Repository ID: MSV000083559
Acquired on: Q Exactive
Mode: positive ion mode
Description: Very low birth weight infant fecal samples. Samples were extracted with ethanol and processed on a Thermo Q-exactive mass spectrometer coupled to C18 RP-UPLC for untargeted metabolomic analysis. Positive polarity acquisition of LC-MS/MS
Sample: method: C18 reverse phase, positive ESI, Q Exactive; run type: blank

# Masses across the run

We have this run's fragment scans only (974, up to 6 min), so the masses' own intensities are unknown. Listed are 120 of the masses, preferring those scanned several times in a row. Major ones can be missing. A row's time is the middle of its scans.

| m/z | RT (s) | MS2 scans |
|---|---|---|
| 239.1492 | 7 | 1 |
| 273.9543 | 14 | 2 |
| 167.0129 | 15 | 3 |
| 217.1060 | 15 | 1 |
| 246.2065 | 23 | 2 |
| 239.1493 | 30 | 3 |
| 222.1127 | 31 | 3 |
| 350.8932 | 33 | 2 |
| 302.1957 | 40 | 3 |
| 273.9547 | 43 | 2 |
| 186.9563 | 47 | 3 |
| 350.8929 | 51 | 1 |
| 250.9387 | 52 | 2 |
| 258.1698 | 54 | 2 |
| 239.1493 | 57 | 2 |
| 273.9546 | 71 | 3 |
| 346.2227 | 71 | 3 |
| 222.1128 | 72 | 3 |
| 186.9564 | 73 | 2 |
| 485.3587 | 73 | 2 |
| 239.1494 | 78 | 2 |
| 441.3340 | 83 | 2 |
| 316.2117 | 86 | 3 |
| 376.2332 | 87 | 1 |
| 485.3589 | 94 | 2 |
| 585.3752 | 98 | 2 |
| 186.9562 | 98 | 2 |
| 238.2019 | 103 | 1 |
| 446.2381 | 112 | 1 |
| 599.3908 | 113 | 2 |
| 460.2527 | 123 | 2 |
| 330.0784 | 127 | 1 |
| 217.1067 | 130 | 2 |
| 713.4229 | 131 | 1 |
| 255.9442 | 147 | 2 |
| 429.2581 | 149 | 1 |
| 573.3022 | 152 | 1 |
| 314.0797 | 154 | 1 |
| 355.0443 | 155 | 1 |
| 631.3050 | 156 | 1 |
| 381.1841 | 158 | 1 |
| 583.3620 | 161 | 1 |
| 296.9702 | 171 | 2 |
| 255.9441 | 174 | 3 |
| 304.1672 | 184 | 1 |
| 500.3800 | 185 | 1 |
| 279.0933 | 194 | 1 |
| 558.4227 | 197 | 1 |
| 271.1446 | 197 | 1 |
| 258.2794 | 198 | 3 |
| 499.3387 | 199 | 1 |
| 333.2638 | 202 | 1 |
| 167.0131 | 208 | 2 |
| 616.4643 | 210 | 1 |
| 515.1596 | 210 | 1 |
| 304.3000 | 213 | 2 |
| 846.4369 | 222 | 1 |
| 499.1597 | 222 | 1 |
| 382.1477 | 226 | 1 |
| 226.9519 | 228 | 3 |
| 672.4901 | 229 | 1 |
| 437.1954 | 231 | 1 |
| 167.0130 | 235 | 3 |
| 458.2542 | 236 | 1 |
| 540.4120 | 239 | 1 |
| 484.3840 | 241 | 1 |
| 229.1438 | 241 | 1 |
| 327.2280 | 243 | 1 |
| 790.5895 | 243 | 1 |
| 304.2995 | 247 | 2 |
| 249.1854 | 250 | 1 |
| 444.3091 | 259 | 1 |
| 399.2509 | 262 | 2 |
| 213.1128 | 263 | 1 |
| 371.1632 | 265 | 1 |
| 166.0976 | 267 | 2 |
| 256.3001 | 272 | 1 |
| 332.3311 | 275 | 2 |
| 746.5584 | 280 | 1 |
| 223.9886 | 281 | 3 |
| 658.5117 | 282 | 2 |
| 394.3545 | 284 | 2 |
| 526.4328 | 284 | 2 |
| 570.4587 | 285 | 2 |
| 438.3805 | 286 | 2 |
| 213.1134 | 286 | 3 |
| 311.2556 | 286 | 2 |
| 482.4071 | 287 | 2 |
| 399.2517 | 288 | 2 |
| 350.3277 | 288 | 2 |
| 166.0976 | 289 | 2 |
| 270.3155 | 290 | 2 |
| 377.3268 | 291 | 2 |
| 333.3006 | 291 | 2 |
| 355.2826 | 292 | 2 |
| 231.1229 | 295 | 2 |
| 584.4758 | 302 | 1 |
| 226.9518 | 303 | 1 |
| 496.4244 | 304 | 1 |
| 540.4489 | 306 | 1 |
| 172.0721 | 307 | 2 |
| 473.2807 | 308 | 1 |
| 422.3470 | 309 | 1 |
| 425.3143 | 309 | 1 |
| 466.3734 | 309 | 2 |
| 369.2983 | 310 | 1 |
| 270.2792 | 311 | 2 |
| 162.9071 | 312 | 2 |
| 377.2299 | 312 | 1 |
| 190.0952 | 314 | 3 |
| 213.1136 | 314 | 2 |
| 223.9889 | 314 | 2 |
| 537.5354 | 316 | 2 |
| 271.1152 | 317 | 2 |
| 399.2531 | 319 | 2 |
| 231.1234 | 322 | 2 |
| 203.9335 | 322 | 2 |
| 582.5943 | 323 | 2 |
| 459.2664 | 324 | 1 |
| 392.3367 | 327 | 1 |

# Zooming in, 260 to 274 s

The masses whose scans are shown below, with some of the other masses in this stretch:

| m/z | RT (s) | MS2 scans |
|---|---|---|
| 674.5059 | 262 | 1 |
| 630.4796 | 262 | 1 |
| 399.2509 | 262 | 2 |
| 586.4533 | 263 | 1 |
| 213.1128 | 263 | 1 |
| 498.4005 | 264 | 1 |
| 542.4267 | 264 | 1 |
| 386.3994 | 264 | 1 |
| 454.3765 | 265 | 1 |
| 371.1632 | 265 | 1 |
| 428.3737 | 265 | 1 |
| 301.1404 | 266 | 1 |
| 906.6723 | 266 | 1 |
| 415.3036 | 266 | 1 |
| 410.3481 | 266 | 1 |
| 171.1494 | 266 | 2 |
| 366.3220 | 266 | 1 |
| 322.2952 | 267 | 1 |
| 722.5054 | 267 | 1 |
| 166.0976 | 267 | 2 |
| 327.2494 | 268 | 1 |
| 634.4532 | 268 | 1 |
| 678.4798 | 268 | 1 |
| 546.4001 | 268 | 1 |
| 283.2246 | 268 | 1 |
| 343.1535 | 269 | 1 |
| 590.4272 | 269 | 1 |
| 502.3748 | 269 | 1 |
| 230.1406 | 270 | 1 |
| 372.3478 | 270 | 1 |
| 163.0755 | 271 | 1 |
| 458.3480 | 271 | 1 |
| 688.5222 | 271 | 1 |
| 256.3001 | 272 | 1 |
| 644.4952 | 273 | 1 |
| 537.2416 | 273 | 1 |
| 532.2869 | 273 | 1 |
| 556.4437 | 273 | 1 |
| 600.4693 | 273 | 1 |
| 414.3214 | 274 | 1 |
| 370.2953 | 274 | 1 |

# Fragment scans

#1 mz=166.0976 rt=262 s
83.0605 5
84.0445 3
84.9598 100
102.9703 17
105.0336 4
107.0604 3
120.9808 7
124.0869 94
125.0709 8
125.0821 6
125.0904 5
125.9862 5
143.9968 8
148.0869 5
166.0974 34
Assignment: Tentative composition C8H12N3O+.

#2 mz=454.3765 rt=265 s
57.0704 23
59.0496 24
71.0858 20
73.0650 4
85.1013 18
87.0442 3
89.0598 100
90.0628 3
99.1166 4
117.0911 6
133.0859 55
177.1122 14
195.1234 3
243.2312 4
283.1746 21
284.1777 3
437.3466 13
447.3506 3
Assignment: [M+NH4]+ of C23H48O7; a weak lead is CCCCCCCCCCCOCCOCCOCCOCCOCCOCCO or something close to it. Class: Organooxygen compounds.
Peak formulas, by exact mass:
437.3466 = C23H49O7+ loss of NH3
283.1746 = C12H27O7+
177.1122 = C8H17O4+
133.0859 = C6H13O3+
117.0911 = C6H13O2+
99.1166 = C7H15+
89.0598 = C4H9O2+
85.1013 = C6H13+
73.0650 = C4H9O+
71.0858 = C5H11+
59.0496 = C3H7O+
57.0704 = C4H9+

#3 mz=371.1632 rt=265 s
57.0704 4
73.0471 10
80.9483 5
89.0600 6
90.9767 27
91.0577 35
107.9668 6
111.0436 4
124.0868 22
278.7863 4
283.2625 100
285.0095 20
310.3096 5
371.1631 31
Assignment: By mass alone: 124.0868 C6H10N3+, 89.0600 C4H9O2+.

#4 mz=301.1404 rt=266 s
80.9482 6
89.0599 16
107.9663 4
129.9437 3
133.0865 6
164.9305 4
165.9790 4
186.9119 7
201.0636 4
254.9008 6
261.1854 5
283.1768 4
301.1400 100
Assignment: The ion is C16H22NaO4+. This ion alone may not settle the call.

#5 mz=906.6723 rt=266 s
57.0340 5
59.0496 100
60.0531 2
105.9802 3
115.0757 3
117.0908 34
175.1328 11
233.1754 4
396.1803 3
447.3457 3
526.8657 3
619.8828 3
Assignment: [M+NH4]+ of C45H92O16, probably CC(O)COC(C)COC(C)COC(C)COC(C)COC(C)COC(C)COC(C)COC(C)COC(C)COC(C)COC(C)COC(C)COC(C)COC(C)CO. Class: Organooxygen compounds.
Peak formulas, by exact mass:
175.1328 = C9H19O3+
117.0908 = C6H13O2+
59.0496 = C3H7O+
57.0340 = C3H5O+
Structure candidates for C45H92O16 [M+NH4]+, most likely first:
0.78 CC(O)COC(C)COC(C)COC(C)COC(C)COC(C)COC(C)COC(C)COC(C)COC(C)COC(C)COC(C)COC(C)COC(C)COC(C)CO
0.22 not listed

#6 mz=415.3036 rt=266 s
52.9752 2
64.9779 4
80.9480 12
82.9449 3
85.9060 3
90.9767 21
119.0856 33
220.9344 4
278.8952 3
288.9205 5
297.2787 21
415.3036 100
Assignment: [M+Na]+ of C21H44O6; a weak lead is 2-[2-[2-[2-(2-undecoxyethoxy)ethoxy]ethoxy]ethoxy]ethanol, CCCCCCCCCCCOCCOCCOCCOCCOCCO or something close to it. Class: Organooxygen compounds. This ion alone may not settle the call.
Peak formulas, by exact mass:
415.3036 = C21H44NaO6+ (precursor)
297.2787 = C19H37O2+
119.0856 = C9H11+

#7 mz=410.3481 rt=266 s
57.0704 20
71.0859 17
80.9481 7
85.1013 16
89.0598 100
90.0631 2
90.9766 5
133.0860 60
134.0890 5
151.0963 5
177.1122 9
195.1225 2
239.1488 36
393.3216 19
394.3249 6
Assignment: Comes out with scan 6, and the two masses fit one molecule, C21H44O6, as [M+Na]+ there and [M+NH4]+ here. [M+NH4]+ of C21H44O6; a weak lead is 2-[2-[2-[2-(2-undecoxyethoxy)ethoxy]ethoxy]ethoxy]ethanol, CCCCCCCCCCCOCCOCCOCCOCCOCCO or something close to it. Class: Organooxygen compounds.
Peak formulas, by exact mass:
393.3216 = C21H45O6+ loss of NH3
239.1488 = C10H23O6+
151.0963 = C6H15O4+
85.1013 = C6H13+
71.0859 = C5H11+
57.0704 = C4H9+
Structure candidates for C21H44O6 [M+NH4]+, most likely first:
0.40 2-[2-[2-[2-(2-undecoxyethoxy)ethoxy]ethoxy]ethoxy]ethanol, CCCCCCCCCCCOCCOCCOCCOCCOCCO
0.05 CC(C)CCCCCCCCOCCOCCOCCOCCOCCO
0.55 not listed

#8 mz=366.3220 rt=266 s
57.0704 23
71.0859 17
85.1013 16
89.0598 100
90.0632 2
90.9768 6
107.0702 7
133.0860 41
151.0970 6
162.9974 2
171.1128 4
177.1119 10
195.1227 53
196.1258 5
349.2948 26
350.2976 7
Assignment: [M+NH4]+ of C19H40O5; a weak lead is 2-[2-[2-(2-undecoxyethoxy)ethoxy]ethoxy]ethanol, CCCCCCCCCCCOCCOCCOCCOCCO or something close to it. Class: Organooxygen compounds.
Peak formulas, by exact mass:
349.2948 = C19H41O5+ loss of NH3
195.1227 = C8H19O5+
151.0970 = C6H15O4+
107.0702 = C4H11O3+
85.1013 = C6H13+
71.0859 = C5H11+
57.0704 = C4H9+
Structure candidates for C19H40O5 [M+NH4]+, most likely first:
0.41 2-[2-[2-(2-undecoxyethoxy)ethoxy]ethoxy]ethanol, CCCCCCCCCCCOCCOCCOCCOCCO
0.59 not listed

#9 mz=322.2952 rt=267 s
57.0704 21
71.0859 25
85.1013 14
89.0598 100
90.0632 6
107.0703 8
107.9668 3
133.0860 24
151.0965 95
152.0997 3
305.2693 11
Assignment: Likely 2-[2-(2-undecoxyethoxy)ethoxy]ethanol, CCCCCCCCCCCOCCOCCOCCO or a close isomer (C17H36O4, [M+NH4]+). Class: Organooxygen compounds.
Peak formulas, by exact mass:
305.2693 = C17H37O4+ loss of NH3
151.0965 = C6H15O4+
107.0703 = C4H11O3+
85.1013 = C6H13+
71.0859 = C5H11+
57.0704 = C4H9+

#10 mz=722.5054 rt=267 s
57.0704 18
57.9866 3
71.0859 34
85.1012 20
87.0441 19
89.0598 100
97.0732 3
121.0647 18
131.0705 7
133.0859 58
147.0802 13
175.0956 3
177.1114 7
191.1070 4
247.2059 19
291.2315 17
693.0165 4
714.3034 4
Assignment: [M+NH4]+ of C37H68O12; a weak lead is CCCCCCCCCc1ccc(OCCOCCOCCOCCOCCOCCOCCOCCOCCOCCOCCO)cc1 or something close to it. Class: Phenol ethers.
Peak formulas, by exact mass:
291.2315 = C19H31O2+
247.2059 = C17H27O+
191.1070 = C12H15O2+
177.1114 = C8H17O4+
147.0802 = C10H11O+
133.0859 = C6H13O3+
131.0705 = C6H11O3+
121.0647 = C8H9O+
89.0598 = C4H9O2+
87.0441 = C4H7O2+
85.1012 = C6H13+
71.0859 = C5H11+
57.0704 = C4H9+
Structure candidates for C37H68O12 [M+NH4]+, most likely first:
0.37 CCCCCCCCCc1ccc(OCCOCCOCCOCCOCCOCCOCCOCCOCCOCCOCCO)cc1
0.11 CCCCCCC(C)(C)c1ccc(OCCOCCOCCOCCOCCOCCOCCOCCOCCOCCOCCO)cc1
0.06 CCC(C)CCC(CC)c1ccc(OCCOCCOCCOCCOCCOCCOCCOCCOCCOCCOCCO)cc1
0.46 not listed

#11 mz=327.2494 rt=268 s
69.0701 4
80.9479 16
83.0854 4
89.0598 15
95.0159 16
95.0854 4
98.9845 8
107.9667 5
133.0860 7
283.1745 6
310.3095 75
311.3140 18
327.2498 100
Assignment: Comes out with scan 9, and together they fit one molecule, C17H36O4, as [M+NH4]+ there and [M+Na]+ here. That would make the ion C17H36NaO4+.

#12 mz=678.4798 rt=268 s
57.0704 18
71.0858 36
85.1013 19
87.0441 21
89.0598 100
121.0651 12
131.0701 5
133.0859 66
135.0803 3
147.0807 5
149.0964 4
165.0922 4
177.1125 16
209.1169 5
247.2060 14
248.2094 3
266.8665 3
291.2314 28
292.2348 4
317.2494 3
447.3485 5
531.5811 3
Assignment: Likely formula C35H64O11 ([M+NH4]+, ion C35H68NO11+). Class: Phenol ethers.
Peak formulas, by exact mass:
291.2314 = C19H31O2+
247.2060 = C17H27O+
209.1169 = C12H17O3+
177.1125 = C8H17O4+
147.0807 = C10H11O+
133.0859 = C6H13O3+
131.0701 = C6H11O3+
121.0651 = C8H9O+
89.0598 = C4H9O2+
87.0441 = C4H7O2+
85.1013 = C6H13+
71.0858 = C5H11+
57.0704 = C4H9+
Structure candidates for C35H64O11 [M+NH4]+, most likely first:
0.29 CCCCCCCCCc1ccc(OCCOCCOCCOCCOCCOCCOCCOCCOCCOCCO)cc1
0.14 CCCCCCC(C)(C)c1ccc(OCCOCCOCCOCCOCCOCCOCCOCCOCCOCCO)cc1
0.06 CC(C)C(C)CC(C)(C)c1ccc(OCCOCCOCCOCCOCCOCCOCCOCCOCCOCCO)cc1
0.03 CC(C)CCCCCCc1ccc(OCCOCCOCCOCCOCCOCCOCCOCCOCCOCCO)cc1
0.48 not listed

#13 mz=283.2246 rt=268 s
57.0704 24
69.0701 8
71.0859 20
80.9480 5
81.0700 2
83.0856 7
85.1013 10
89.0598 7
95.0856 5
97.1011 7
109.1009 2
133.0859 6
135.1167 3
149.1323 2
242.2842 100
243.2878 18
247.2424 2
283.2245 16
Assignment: By mass alone: 133.0859 C6H13O3+, 89.0598 C4H9O2+, 85.1013 C6H13+, 83.0856 C6H11+, 71.0859 C5H11+, 69.0701 C5H9+, 57.0704 C4H9+.

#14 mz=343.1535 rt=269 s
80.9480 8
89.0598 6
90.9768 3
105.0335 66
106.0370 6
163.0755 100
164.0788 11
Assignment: Tentatively Di(propylene glycol) dibenzoate, CC(COCC(C)OC(=O)c1ccccc1)OC(=O)c1ccccc1 (C20H22O5, [M+H]+). Class: Benzene and substituted derivatives.
Peak formulas, by exact mass:
163.0755 = C10H11O2+
105.0335 = C7H5O+
Structure candidates for C20H22O5 [M+H]+, most likely first:
0.60 Di(propylene glycol) dibenzoate, CC(COCC(C)OC(=O)c1ccccc1)OC(=O)c1ccccc1
0.11 2-(2-benzoyloxypropoxy)propyl benzoate, CC(COC(=O)c1ccccc1)OCC(C)OC(=O)c1ccccc1
0.10 3-(3-benzoyloxypropoxy)propyl benzoate, O=C(OCCCOCCCOC(=O)c1ccccc1)c1ccccc1
0.09 2-(1-benzoyloxypropan-2-yloxy)propyl benzoate, CC(COC(=O)c1ccccc1)OC(C)COC(=O)c1ccccc1
0.10 not listed

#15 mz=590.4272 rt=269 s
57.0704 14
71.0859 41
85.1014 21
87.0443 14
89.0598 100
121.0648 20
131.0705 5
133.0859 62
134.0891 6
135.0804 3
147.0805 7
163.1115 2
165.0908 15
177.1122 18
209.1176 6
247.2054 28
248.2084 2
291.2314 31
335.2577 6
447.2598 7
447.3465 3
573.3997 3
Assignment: [M+NH4]+ of C31H56O9; a weak lead is CCCCCCCCCc1ccc(OCCOCCOCCOCCOCCOCCOCCOCCO)cc1 or something close to it. Class: Phenol ethers.
Peak formulas, by exact mass:
447.2598 = C22H39O9+
291.2314 = C19H31O2+
247.2054 = C17H27O+
209.1176 = C12H17O3+
165.0908 = C10H13O2+
147.0805 = C10H11O+
131.0705 = C6H11O3+
121.0648 = C8H9O+
87.0443 = C4H7O2+
85.1014 = C6H13+
71.0859 = C5H11+
57.0704 = C4H9+
Structure candidates for C31H56O9 [M+NH4]+, most likely first:
0.23 CCCCCCCCCc1ccc(OCCOCCOCCOCCOCCOCCOCCOCCO)cc1
0.20 CCCCCCC(C)(C)c1ccc(OCCOCCOCCOCCOCCOCCOCCOCCO)cc1
0.57 not listed

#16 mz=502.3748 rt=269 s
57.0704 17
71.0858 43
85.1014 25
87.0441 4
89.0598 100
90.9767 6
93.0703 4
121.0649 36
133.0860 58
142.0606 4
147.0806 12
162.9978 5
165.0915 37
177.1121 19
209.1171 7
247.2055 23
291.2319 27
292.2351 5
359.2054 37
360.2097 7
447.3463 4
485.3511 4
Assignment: Likely formula C27H48O7 ([M+NH4]+, ion C27H52NO7+). Class: Benzene and substituted derivatives.
Peak formulas, by exact mass:
359.2054 = C18H31O7+
247.2055 = C17H27O+
209.1171 = C12H17O3+
165.0915 = C10H13O2+
147.0806 = C10H11O+
121.0649 = C8H9O+
85.1014 = C6H13+
71.0858 = C5H11+
57.0704 = C4H9+
Structure candidates for C27H48O7 [M+NH4]+, most likely first:
0.21 CCCCCCC(C)(C)c1ccc(OCCOCCOCCOCCOCCOCCO)cc1
0.14 CCCCCCCCCc1ccc(OCCOCCOCCOCCOCCOCCO)cc1
0.65 not listed

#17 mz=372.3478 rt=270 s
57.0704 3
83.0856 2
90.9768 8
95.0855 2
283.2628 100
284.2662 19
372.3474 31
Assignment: Likely 2-hexadecanoyloxyethyl-(2-hydroxyethyl)-dimethylazanium, CCCCCCCCCCCCCCCC(=O)OCC[N+](C)(C)CCO or a close isomer (C22H46NO3, [M]+).
Peak formulas, by exact mass:
372.3474 = C22H46NO3+ (precursor)
283.2628 = C18H35O2+ loss of C4H11NO

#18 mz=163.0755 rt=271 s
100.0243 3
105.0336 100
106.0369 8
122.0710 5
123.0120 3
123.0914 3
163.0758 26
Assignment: The ion is C10H11O2+. A better scan would help confirm this.
Peak formulas, by exact mass:
163.0758 = C10H11O2+ (precursor)
105.0336 = C7H5O+ loss of C3H6O
Structure candidates for C10H10O2 [M+H]+, most likely first:
0.37 Benzoylacetone, CC(=O)CC(=O)c1ccccc1
0.09 Allyl benzoate, C=CCOC(=O)c1ccccc1
0.54 not listed

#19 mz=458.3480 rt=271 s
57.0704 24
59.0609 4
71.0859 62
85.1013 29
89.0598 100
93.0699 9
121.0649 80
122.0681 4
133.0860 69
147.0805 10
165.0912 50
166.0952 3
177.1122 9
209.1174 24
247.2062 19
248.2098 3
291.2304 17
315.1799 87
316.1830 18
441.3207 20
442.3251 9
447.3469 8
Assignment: Likely formula C25H44O6 ([M+NH4]+, ion C25H48NO6+). Class: Benzene and substituted derivatives.
Peak formulas, by exact mass:
441.3207 = C25H45O6+ loss of NH3
315.1799 = C16H27O6+
247.2062 = C17H27O+
209.1174 = C12H17O3+
165.0912 = C10H13O2+
147.0805 = C10H11O+
121.0649 = C8H9O+
93.0699 = C7H9+
85.1013 = C6H13+
71.0859 = C5H11+
57.0704 = C4H9+
Structure candidates for C25H44O6 [M+NH4]+, most likely first:
0.28 CCCCCCC(C)(C)c1ccc(OCCOCCOCCOCCOCCO)cc1
0.14 CCCCCCCCCc1ccc(OCCOCCOCCOCCOCCO)cc1
0.58 not listed

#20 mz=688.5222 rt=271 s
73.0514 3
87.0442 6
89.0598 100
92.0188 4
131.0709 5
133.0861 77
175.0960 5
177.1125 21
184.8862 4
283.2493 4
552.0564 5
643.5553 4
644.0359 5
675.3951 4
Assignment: Likely formula C34H70O12 ([M+NH4]+, ion C34H74NO12+). Class: Organooxygen compounds.
Peak formulas, by exact mass:
177.1125 = C8H17O4+
175.0960 = C8H15O4+
133.0861 = C6H13O3+
131.0709 = C6H11O3+
89.0598 = C4H9O2+
87.0442 = C4H7O2+
Structure candidates for C34H70O12 [M+NH4]+, most likely first:
0.36 CCCCCCCCCCCCOCCOCCOCCOCCOCCOCCOCCOCCOCCOCCOCCO
0.04 CCCCCCCCCCC(C)OCCOCCOCCOCCOCCOCCOCCOCCOCCOCCOCCO (in silico)
0.60 not listed

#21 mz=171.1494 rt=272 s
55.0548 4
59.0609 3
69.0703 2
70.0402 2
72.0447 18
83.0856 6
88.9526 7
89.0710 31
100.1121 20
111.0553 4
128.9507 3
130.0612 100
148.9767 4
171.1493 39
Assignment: Likely formula C9H18N2O ([M+H]+, ion C9H19N2O+).

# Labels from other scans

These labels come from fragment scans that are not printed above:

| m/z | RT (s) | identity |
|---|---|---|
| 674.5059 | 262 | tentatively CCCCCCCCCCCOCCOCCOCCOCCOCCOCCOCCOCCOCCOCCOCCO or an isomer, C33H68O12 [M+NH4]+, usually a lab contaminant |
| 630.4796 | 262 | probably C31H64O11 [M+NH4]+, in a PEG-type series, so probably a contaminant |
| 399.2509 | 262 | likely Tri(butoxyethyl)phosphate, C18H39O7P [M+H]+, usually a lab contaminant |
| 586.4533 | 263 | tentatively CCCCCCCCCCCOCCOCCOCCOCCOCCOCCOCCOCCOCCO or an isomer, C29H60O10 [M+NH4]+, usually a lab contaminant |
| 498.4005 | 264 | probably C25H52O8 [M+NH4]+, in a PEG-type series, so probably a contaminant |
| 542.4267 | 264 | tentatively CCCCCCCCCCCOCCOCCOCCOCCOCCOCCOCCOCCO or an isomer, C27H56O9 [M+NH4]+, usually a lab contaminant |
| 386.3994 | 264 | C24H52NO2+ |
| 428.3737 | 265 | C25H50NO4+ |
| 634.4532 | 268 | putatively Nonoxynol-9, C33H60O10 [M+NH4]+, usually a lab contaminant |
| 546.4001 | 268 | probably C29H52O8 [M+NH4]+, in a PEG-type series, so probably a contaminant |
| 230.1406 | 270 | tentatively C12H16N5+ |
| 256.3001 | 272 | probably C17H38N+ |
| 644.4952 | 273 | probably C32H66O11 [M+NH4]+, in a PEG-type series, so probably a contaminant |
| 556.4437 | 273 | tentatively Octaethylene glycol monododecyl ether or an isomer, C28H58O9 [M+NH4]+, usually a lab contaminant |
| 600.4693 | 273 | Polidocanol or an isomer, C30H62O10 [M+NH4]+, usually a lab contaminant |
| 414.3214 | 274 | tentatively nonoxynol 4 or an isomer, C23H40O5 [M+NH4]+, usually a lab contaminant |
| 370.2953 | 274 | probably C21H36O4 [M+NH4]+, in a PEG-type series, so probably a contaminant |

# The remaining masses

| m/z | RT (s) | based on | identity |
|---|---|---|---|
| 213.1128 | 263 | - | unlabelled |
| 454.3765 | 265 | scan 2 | tentatively CCCCCCCCCCCOCCOCCOCCOCCOCCOCCO or an isomer, C23H48O7 [M+NH4]+, usually a lab contaminant |
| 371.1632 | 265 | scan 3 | unlabelled |
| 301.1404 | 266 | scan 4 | probably C16H22NaO4+ |
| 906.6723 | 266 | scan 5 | likely CC(O)COC(C)COC(C)COC(C)COC(C)COC(C)COC(C)COC(C)COC(C)COC(C)COC(C)COC(C)COC(C)COC(C)COC(C)CO, C45H92O16 [M+NH4]+, usually a lab contaminant |
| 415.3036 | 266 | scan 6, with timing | probably [M+Na]+ of the molecule that gives 410.3481 (C21H44O6), usually a lab contaminant |
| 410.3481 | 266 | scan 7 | tentatively 2-[2-[2-[2-(2-undecoxyethoxy)ethoxy]ethoxy]ethoxy]ethanol or an isomer, C21H44O6 [M+NH4]+, usually a lab contaminant |
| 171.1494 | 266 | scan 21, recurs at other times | probably C9H18N2O [M+H]+ (perhaps background, or a peak's tail) |
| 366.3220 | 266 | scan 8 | tentatively 2-[2-[2-(2-undecoxyethoxy)ethoxy]ethoxy]ethanol or an isomer, C19H40O5 [M+NH4]+, usually a lab contaminant |
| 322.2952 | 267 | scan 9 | likely 2-[2-(2-undecoxyethoxy)ethoxy]ethanol or an isomer, C17H36O4 [M+NH4]+, usually a lab contaminant |
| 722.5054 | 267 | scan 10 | tentatively CCCCCCCCCc1ccc(OCCOCCOCCOCCOCCOCCOCCOCCOCCOCCOCCO)cc1 or an isomer, C37H68O12 [M+NH4]+, usually a lab contaminant |
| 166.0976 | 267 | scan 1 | tentatively C8H12N3O+ |
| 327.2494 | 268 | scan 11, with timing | probably [M+Na]+ of the molecule that gives 322.2952 (likely 2-[2-(2-undecoxyethoxy)ethoxy]ethanol or an isomer), usually a lab contaminant |
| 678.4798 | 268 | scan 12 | probably C35H64O11 [M+NH4]+, in a PEG-type series, so probably a contaminant |
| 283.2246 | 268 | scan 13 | unlabelled |
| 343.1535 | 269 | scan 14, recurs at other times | tentatively Di(propylene glycol) dibenzoate, C20H22O5 [M+H]+, usually a lab contaminant (perhaps background, or a peak's tail) |
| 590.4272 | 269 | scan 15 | tentatively CCCCCCCCCc1ccc(OCCOCCOCCOCCOCCOCCOCCOCCO)cc1 or an isomer, C31H56O9 [M+NH4]+, usually a lab contaminant |
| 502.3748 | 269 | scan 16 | probably C27H48O7 [M+NH4]+, in a PEG-type series, so probably a contaminant |
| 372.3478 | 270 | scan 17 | likely 2-hexadecanoyloxyethyl-(2-hydroxyethyl)-dimethylazanium or an isomer, C22H46NO3 [M]+ |
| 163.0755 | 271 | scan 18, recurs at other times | probably C10H11O2+ (perhaps background, or a peak's tail) |
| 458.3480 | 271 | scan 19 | probably C25H44O6 [M+NH4]+, in a PEG-type series, so probably a contaminant |
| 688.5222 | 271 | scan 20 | probably C34H70O12 [M+NH4]+, in a PEG-type series, so probably a contaminant |
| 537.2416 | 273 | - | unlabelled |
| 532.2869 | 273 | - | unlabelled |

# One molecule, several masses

- At 266 s, 2 masses probably come from one molecule, tentatively 2-[2-[2-[2-(2-undecoxyethoxy)ethoxy]ethoxy]ethoxy]ethanol or an isomer (C21H44O6), usually a lab contaminant: 410.3481 [M+NH4]+ and 415.3036 [M+Na]+.
- At 267 s, 2 masses probably come from one molecule, likely 2-[2-(2-undecoxyethoxy)ethoxy]ethanol or an isomer (C17H36O4), usually a lab contaminant: 322.2952 [M+NH4]+ and 327.2494 [M+Na]+.